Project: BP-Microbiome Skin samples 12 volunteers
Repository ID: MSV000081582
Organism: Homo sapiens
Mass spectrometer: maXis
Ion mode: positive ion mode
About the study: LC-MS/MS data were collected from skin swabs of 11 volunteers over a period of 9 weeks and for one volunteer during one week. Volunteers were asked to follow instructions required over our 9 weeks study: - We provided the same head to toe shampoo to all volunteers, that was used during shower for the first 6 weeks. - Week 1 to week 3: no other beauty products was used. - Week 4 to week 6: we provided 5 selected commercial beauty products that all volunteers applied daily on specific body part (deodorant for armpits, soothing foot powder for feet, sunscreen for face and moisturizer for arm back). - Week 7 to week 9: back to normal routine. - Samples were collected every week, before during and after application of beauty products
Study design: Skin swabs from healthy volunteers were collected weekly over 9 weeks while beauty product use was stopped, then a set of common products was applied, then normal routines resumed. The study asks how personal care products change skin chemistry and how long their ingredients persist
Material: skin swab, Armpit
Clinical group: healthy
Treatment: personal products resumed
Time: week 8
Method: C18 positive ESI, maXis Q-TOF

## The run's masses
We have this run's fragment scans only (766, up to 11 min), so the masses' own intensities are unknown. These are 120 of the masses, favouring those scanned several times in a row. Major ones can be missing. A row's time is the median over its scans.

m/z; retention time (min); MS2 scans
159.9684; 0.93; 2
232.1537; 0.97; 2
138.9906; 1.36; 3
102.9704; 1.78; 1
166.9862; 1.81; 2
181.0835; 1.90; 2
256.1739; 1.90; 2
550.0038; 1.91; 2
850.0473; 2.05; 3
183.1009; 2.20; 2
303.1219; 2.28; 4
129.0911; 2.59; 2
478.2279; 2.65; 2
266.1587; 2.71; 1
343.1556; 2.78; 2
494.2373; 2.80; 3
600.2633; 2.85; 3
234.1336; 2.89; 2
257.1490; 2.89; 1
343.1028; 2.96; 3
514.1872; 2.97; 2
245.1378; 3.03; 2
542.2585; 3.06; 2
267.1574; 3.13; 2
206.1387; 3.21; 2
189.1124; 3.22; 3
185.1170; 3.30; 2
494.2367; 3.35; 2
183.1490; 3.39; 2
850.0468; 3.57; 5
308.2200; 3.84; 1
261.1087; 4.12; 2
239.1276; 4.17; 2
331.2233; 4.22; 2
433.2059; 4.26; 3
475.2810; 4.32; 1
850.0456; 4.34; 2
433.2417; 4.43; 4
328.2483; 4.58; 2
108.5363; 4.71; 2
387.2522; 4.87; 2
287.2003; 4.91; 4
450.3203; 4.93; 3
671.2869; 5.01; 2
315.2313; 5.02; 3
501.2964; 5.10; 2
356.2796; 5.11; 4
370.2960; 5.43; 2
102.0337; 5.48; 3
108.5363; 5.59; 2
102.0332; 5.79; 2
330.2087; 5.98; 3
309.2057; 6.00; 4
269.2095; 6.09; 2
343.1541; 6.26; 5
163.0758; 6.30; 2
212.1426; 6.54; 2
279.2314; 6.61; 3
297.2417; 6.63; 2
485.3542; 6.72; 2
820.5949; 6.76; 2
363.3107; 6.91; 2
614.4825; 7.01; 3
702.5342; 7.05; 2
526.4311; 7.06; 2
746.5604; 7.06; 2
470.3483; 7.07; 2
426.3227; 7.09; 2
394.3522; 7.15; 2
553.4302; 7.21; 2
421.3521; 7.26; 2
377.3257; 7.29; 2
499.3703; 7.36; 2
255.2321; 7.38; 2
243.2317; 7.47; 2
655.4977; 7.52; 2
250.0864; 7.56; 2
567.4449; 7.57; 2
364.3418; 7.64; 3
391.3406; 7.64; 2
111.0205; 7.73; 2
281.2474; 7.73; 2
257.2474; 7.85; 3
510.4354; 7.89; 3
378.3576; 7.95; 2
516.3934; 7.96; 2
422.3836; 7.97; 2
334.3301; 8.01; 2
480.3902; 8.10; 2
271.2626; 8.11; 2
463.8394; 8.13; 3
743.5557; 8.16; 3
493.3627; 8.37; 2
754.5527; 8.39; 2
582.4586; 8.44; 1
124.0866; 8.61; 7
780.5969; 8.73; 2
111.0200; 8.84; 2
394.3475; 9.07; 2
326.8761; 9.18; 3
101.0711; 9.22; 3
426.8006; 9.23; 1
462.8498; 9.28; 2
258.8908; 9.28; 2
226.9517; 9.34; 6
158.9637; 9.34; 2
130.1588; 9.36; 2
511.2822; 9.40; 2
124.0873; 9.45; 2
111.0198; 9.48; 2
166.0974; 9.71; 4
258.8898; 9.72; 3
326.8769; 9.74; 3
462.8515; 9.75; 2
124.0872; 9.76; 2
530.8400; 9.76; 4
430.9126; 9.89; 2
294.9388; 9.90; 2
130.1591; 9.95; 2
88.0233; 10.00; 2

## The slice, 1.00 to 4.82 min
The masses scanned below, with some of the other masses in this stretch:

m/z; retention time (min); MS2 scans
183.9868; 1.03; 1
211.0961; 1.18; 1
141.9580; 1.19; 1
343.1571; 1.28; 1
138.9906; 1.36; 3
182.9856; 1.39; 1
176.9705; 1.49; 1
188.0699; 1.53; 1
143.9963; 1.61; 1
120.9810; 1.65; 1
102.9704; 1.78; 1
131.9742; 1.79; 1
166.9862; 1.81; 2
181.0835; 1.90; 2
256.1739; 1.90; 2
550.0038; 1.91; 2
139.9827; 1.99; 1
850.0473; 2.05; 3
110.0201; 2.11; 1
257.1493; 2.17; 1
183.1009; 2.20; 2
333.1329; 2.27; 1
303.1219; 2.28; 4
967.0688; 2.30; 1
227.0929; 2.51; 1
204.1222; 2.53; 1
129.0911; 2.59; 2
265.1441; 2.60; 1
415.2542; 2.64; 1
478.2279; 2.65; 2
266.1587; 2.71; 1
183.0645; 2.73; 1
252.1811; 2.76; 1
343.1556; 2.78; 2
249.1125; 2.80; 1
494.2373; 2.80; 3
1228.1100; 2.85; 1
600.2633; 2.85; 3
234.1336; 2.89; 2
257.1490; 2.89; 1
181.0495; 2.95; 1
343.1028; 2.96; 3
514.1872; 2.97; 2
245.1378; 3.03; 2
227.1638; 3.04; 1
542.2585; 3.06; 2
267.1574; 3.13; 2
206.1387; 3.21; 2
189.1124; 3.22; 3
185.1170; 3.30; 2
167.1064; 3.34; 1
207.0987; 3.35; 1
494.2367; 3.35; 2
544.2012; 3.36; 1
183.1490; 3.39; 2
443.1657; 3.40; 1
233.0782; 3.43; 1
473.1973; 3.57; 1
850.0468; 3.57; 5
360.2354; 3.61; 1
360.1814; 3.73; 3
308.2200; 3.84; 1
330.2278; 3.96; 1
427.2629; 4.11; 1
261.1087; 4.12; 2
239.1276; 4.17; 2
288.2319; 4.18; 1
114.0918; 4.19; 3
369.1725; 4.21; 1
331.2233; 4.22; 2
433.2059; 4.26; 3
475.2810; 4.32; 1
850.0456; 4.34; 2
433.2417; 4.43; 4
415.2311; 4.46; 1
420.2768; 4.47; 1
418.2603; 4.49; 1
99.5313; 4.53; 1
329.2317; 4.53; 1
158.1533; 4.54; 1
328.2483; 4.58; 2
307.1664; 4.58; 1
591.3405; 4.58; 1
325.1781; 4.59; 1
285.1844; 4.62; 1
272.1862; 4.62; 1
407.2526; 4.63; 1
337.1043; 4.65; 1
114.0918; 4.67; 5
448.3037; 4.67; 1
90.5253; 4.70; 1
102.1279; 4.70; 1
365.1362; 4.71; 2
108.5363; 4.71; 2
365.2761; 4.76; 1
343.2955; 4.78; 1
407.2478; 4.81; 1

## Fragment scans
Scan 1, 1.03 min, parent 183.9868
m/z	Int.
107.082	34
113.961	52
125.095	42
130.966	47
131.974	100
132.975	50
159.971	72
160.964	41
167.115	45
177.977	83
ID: Likely inorganic or metal-containing ion. A better scan would help confirm this. (p = 0.77)

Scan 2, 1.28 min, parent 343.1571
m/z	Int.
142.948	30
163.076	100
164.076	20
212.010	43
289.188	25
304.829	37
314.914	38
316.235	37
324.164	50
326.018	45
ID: Ion formula probably C20H23O5+. A better scan would help confirm this. Much of the strong signal is not assigned to this ion.

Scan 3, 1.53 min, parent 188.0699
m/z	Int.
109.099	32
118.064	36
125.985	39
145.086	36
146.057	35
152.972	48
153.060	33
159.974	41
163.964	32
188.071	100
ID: Ion formula C11H10NO2+; adduct and structure open. A better scan would help confirm this. Much of the strong signal is not assigned to this ion.

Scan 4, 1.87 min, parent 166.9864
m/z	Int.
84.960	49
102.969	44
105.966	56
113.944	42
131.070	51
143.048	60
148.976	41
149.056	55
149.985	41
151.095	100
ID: Losses from the precursor: H2O to 148.976, CH2O2 + H2O to 102.969. No confident formula. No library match.

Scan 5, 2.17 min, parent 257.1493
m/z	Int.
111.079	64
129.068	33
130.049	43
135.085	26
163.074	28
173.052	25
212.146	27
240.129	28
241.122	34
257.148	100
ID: Ion formula probably C12H21N2O4+. A better scan would help confirm this.

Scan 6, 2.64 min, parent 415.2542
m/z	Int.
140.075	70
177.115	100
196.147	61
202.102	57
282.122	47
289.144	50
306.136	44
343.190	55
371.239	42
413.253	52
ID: Ion formula C18H39O10+; adduct and structure open. A better scan would help confirm this. Much of the strong signal is not assigned to this ion.

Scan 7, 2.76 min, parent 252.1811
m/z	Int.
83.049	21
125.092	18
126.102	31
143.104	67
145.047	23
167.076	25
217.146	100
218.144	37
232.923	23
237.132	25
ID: Ion formula probably C11H26NO5+. Much of the strong signal is not assigned to this ion.

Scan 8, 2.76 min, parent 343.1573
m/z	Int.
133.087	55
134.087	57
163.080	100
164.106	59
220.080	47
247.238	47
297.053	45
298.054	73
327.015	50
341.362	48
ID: Ion formula probably C20H23O5+. A better scan would help confirm this. Much of the strong signal is not assigned to this ion.

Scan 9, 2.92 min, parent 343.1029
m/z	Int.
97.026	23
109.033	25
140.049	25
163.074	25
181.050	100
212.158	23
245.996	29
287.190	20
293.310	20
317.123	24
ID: Ion formula probably C15H19O9+. A better scan would help confirm this. Much of the strong signal is not assigned to this ion.

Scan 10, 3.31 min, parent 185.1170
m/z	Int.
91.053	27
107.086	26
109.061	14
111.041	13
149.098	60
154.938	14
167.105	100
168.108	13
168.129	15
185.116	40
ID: Likely formula C10H16O3 ([M+H]+, ion C10H17O3+).

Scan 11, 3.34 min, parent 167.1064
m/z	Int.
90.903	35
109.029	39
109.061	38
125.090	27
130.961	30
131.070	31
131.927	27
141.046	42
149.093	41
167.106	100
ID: Ion formula probably C10H15O2+. A better scan would help confirm this. Much of the strong signal is not assigned to this ion.

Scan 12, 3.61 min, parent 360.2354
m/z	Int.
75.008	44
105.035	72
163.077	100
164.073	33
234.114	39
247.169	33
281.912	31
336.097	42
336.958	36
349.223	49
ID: By mass alone: 75.008 C2H3O3+. No confident formula. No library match.

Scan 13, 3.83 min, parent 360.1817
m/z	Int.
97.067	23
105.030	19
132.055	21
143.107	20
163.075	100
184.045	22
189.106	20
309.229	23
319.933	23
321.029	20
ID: Ion formula probably C20H26NO5+. Much of the strong signal is not assigned to this ion.

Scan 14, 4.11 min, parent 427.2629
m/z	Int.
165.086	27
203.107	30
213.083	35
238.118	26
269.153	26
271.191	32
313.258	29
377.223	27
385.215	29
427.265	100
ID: Losses from the precursor: C3H6 to 385.215. Tentative formulas, best first: C22H39N2O4S+, score 0.16. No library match.

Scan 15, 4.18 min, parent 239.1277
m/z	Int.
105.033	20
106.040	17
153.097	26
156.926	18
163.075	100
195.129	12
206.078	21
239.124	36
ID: Likely formula C13H18O4 ([M+H]+, ion C13H19O4+). (p = 0.93).
Peak formulas, by exact mass:
- 163.075 C10H11O2+ (loss of C3H8O2)
- 105.033 C7H5O+ (loss of C6H14O3)

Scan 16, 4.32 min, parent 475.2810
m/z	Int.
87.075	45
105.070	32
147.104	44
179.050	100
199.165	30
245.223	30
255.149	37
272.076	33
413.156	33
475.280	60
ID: Likely formula C23H42N2O6S ([M+H]+, ion C23H43N2O6S+). (p = 0.74). Likely class: Carboxylic acids and derivatives. A better scan would help confirm this.
Peak formulas, by exact mass:
- 475.280 precursor
- 255.149 C16H19N2O+
- 245.223 C13H29N2O2+
- 179.050 C13H7O+
- 105.070 C8H9+

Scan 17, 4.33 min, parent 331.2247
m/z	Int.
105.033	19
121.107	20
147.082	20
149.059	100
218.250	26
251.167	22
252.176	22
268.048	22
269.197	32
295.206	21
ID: Ion formula probably C21H31O3+. A better scan would help confirm this. Much of the strong signal is not assigned to this ion.

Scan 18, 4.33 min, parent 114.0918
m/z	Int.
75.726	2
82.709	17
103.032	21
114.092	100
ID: Ion formula C6H12NO+; adduct and structure open. A better scan would help confirm this.

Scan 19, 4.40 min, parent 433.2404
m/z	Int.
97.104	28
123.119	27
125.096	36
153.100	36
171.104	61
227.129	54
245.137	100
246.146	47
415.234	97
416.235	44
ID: Ion formula C21H37O9+; adduct and structure open. A better scan would help confirm this. Much of the strong signal is not assigned to this ion.

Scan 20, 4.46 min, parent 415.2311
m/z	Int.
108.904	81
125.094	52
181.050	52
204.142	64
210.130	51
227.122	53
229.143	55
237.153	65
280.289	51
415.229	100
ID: Ion formula probably C21H35O8+. Possibly formed in the source. Much of the strong signal is not assigned to this ion.

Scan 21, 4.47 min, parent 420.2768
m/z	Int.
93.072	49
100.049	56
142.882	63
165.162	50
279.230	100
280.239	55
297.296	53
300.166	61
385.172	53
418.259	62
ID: Ion formula probably C24H38NO5+. Much of the strong signal is not assigned to this ion.

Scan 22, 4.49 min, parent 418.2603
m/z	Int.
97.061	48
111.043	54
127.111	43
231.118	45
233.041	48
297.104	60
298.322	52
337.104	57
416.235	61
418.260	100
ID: Ion formula probably C21H40NO5S+. A better scan would help confirm this. Much of the strong signal is not assigned to this ion.

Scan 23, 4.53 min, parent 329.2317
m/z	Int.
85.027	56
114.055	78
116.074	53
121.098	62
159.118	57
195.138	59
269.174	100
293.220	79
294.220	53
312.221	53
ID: Ion formula probably C18H33O5+. A better scan would help confirm this. Much of the strong signal is not assigned to this ion.

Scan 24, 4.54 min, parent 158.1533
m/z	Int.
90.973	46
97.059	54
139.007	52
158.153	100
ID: Ion formula probably C9H20NO+. A better scan would help confirm this.

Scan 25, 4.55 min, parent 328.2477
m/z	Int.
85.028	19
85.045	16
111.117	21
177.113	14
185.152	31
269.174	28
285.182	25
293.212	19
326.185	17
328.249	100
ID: Ion formula probably C18H34NO4+. (p = 0.66).
Peak formulas, by exact mass:
- 328.249 precursor
- 293.212 C18H29O3+ (loss of H2O + NH3)
- 269.174 C15H25O4+ (loss of C3H9N)
- 185.152 C11H21O2+ (loss of C7H13NO2)
- 111.117 C8H15+
- 85.028 C4H5O2+

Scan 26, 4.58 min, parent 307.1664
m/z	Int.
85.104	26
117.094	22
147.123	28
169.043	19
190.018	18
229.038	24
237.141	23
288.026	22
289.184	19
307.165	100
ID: Ion formula C19H24NaO2+; adduct and structure open. Another ion of the same compound would help confirm this. Much of the strong signal is not assigned to this ion.

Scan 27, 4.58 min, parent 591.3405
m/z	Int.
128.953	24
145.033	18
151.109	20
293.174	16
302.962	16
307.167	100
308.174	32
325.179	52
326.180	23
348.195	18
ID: Ion formula probably C38H48NaO4+. A better scan would help confirm this. (p = 0.79).
Peak formulas, by exact mass:
- 151.109 C8H16NaO+

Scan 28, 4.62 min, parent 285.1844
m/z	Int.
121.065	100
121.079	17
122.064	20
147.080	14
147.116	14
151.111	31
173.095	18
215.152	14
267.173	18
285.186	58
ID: [M+H]+ of C19H24O2; best candidate, uncertain: Androsta-1,4-Dien-3,17-Dione, CC12C=CC(=O)C=C1CCC1C2CCC2(C)C(=O)CCC12. (p = 0.56).
Chance of each structure:
- 0.56 Androsta-1,4-Dien-3,17-Dione, CC12C=CC(=O)C=C1CCC1C2CCC2(C)C(=O)CCC12 as [M+H]+
- 0.10 CC12C=CC(=O)C=C1CCC1C2CCC2(C)C(O)CCC12O as [M+H-H2O]+
- 0.10 CC12CCC3C(CCC4=CC(=O)C=CC43C)C1CC(=O)C2 as [M+H]+
- 0.09 CC12C=CC(=O)C=C1CCC1C2CCC2(C)C(O)=CCC12 as [M+H]+
- 0.15 none of these
Peak formulas, by exact mass:
- 285.186 precursor
- 267.173 C19H23O+ (loss of H2O)
- 173.095 C12H13O+ (loss of C7H12O)
- 151.111 C10H15O+ (loss of C9H10O)
- 147.116 C11H15+ (loss of C8H10O2)
- 147.080 C10H11O+ (loss of C9H14O)
- 121.065 C8H9O+ (loss of C11H16O)

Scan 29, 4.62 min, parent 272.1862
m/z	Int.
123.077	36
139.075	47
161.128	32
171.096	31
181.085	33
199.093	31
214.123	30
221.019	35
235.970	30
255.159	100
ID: Ion formula probably C14H26NO4+. A better scan would help confirm this. Much of the strong signal is not assigned to this ion.

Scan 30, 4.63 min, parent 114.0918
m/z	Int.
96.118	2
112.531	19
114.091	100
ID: Ion formula probably C6H12NO+. A better scan would help confirm this.

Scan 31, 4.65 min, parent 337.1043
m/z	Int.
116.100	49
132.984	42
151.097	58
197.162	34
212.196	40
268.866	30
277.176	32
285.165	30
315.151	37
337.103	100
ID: Ion formula probably C18H18NaO5+. Another ion of the same compound would help confirm this. Much of the strong signal is not assigned to this ion.

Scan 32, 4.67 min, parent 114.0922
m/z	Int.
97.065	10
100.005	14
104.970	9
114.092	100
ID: Ion formula probably C6H12NO+. A better scan would help confirm this.

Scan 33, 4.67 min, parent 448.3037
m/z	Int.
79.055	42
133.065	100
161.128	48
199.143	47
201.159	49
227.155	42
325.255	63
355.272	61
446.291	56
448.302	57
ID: Ion formula probably C26H42NO5+. A better scan would help confirm this.

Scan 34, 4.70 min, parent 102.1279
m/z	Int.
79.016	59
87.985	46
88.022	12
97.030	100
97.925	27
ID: Ion formula probably C6H16N+. Much of the strong signal is not assigned to this ion.

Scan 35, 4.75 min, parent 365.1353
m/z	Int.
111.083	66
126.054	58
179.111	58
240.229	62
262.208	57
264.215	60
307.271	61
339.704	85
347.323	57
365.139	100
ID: Ion formula probably C20H22NaO5+. Another ion of the same compound would help confirm this. Much of the strong signal is not assigned to this ion.

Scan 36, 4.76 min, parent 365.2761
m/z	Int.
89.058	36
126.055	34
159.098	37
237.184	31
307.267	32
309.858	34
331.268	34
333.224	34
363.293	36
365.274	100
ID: Ion formula probably C19H38N2NaO3+. A better scan would help confirm this.

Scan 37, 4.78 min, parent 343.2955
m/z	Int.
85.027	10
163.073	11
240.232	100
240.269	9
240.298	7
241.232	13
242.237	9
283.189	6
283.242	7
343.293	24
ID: Ion formula probably C19H39N2O3+. (p = 0.90). Likely class: Carboxylic acids and derivatives.
Peak formulas, by exact mass:
- 343.293 precursor
- 240.269 C16H34N+ (loss of C3H5NO3)
- 240.232 C15H30NO+ (loss of C4H9NO2)
- 85.027 C4H5O2+

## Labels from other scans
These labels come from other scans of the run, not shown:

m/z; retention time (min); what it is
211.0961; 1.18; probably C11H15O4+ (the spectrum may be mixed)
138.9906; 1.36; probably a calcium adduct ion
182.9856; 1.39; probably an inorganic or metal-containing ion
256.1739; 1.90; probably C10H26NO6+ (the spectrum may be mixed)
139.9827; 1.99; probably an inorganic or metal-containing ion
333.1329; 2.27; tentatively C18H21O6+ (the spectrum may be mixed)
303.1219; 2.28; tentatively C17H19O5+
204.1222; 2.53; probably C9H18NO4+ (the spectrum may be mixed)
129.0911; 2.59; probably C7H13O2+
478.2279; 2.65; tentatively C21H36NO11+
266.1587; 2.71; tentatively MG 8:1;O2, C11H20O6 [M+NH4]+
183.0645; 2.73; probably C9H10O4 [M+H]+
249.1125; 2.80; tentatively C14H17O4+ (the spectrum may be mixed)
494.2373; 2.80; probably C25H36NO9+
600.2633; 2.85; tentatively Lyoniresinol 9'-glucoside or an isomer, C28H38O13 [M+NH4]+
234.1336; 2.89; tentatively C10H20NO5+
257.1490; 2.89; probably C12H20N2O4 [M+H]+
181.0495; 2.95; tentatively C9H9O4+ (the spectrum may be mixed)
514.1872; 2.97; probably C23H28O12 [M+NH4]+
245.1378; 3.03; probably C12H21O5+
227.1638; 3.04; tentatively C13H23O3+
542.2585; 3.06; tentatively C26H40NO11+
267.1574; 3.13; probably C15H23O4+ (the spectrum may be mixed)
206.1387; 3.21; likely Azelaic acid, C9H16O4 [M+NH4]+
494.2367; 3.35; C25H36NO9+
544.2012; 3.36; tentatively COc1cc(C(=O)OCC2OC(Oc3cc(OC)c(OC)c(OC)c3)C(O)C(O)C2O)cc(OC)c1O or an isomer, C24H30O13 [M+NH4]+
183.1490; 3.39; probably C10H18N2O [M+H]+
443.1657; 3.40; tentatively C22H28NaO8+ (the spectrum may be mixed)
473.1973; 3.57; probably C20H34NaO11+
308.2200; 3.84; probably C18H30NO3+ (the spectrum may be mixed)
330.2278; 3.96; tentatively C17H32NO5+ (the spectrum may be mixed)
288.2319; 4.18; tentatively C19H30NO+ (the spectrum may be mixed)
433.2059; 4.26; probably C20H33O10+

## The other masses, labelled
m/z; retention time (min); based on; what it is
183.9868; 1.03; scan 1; probably an inorganic or metal-containing ion
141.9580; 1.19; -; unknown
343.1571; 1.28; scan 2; tentatively C20H23O5+ (the spectrum may be mixed)
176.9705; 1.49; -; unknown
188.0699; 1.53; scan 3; probably C11H10NO2+ (the spectrum may be mixed)
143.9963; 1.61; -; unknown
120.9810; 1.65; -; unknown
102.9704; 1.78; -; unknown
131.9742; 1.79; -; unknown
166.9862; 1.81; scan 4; unknown
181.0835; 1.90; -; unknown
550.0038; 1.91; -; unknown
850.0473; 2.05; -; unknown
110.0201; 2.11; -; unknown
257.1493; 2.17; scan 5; tentatively C12H21N2O4+
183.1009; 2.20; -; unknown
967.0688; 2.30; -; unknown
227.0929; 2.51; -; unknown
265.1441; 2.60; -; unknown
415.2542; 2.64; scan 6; probably C18H39O10+ (the spectrum may be mixed)
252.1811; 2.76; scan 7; tentatively C11H26NO5+ (the spectrum may be mixed)
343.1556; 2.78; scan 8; tentatively C20H23O5+ (the spectrum may be mixed)
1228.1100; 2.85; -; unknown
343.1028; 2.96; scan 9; tentatively C15H19O9+ (the spectrum may be mixed)
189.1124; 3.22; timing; probably [M+H]+ of the molecule that gives 206.1387 (likely Azelaic acid)
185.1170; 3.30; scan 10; probably C10H16O3 [M+H]+
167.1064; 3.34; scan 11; tentatively C10H15O2+ (the spectrum may be mixed)
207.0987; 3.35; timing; probably [M+Na]+ of the molecule that gives 185.1170 (C10H16O3)
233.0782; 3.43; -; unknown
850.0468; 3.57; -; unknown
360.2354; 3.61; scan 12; unknown
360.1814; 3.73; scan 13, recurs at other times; tentatively C20H26NO5+ (the spectrum may be mixed) (perhaps background, or a peak's tail)
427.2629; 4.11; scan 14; unknown
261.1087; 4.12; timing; probably [M+Na]+ of the molecule that gives 239.1276 (C13H18O4)
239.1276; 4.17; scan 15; probably C13H18O4 [M+H]+
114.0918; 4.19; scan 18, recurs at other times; probably C6H12NO+ (perhaps background, or a peak's tail)
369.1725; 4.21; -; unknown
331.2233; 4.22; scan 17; tentatively C21H31O3+ (the spectrum may be mixed)
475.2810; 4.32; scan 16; probably C23H42N2O6S [M+H]+
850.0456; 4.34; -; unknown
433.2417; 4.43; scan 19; probably C21H37O9+ (the spectrum may be mixed)
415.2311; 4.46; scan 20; tentatively C21H35O8+ (the spectrum may be mixed)
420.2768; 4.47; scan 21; tentatively C24H38NO5+ (the spectrum may be mixed)
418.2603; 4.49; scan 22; tentatively C21H40NO5S+ (the spectrum may be mixed)
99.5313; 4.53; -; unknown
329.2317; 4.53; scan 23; tentatively C18H33O5+ (the spectrum may be mixed)
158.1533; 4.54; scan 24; tentatively C9H20NO+
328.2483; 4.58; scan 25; tentatively C18H34NO4+
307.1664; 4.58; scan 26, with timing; probably [M+Na]+ of the molecule that gives 285.1844 (tentatively Androsta-1,4-Dien-3,17-Dione)
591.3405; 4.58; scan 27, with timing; probably [2M+Na]+ of the molecule that gives 285.1844 (tentatively Androsta-1,4-Dien-3,17-Dione)
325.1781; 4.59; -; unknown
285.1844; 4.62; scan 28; tentatively Androsta-1,4-Dien-3,17-Dione, C19H24O2 [M+H]+
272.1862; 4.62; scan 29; tentatively C14H26NO4+ (the spectrum may be mixed)
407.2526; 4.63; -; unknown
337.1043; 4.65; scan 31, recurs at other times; tentatively C18H18NaO5+ (the spectrum may be mixed) (perhaps background, or a peak's tail)
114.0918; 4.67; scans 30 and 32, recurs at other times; tentatively C6H12NO+ (perhaps background, or a peak's tail)
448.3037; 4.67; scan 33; tentatively C26H42NO5+
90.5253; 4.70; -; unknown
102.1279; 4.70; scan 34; tentatively C6H16N+ (the spectrum may be mixed)
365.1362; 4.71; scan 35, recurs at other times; tentatively C20H22NaO5+ (the spectrum may be mixed) (perhaps background, or a peak's tail)
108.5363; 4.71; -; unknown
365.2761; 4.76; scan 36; tentatively C19H38N2NaO3+
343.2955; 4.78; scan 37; tentatively C19H39N2O3+
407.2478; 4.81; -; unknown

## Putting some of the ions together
- At 3.21 min, 2 masses probably come from one molecule, likely Azelaic acid (C9H16O4): 206.1387 [M+NH4]+ and 189.1124 [M+H]+.
- At 3.30 min, 2 masses probably come from one molecule, C10H16O3: 185.1170 [M+H]+ and 207.0987 [M+Na]+.
- At 4.17 min, 2 masses probably come from one molecule, C13H18O4: 239.1276 [M+H]+ and 261.1087 [M+Na]+.
- At 4.62 min, 3 masses probably come from one molecule, tentatively Androsta-1,4-Dien-3,17-Dione (C19H24O2): 285.1844 [M+H]+, 307.1664 [M+Na]+ and 591.3405 [2M+Na]+.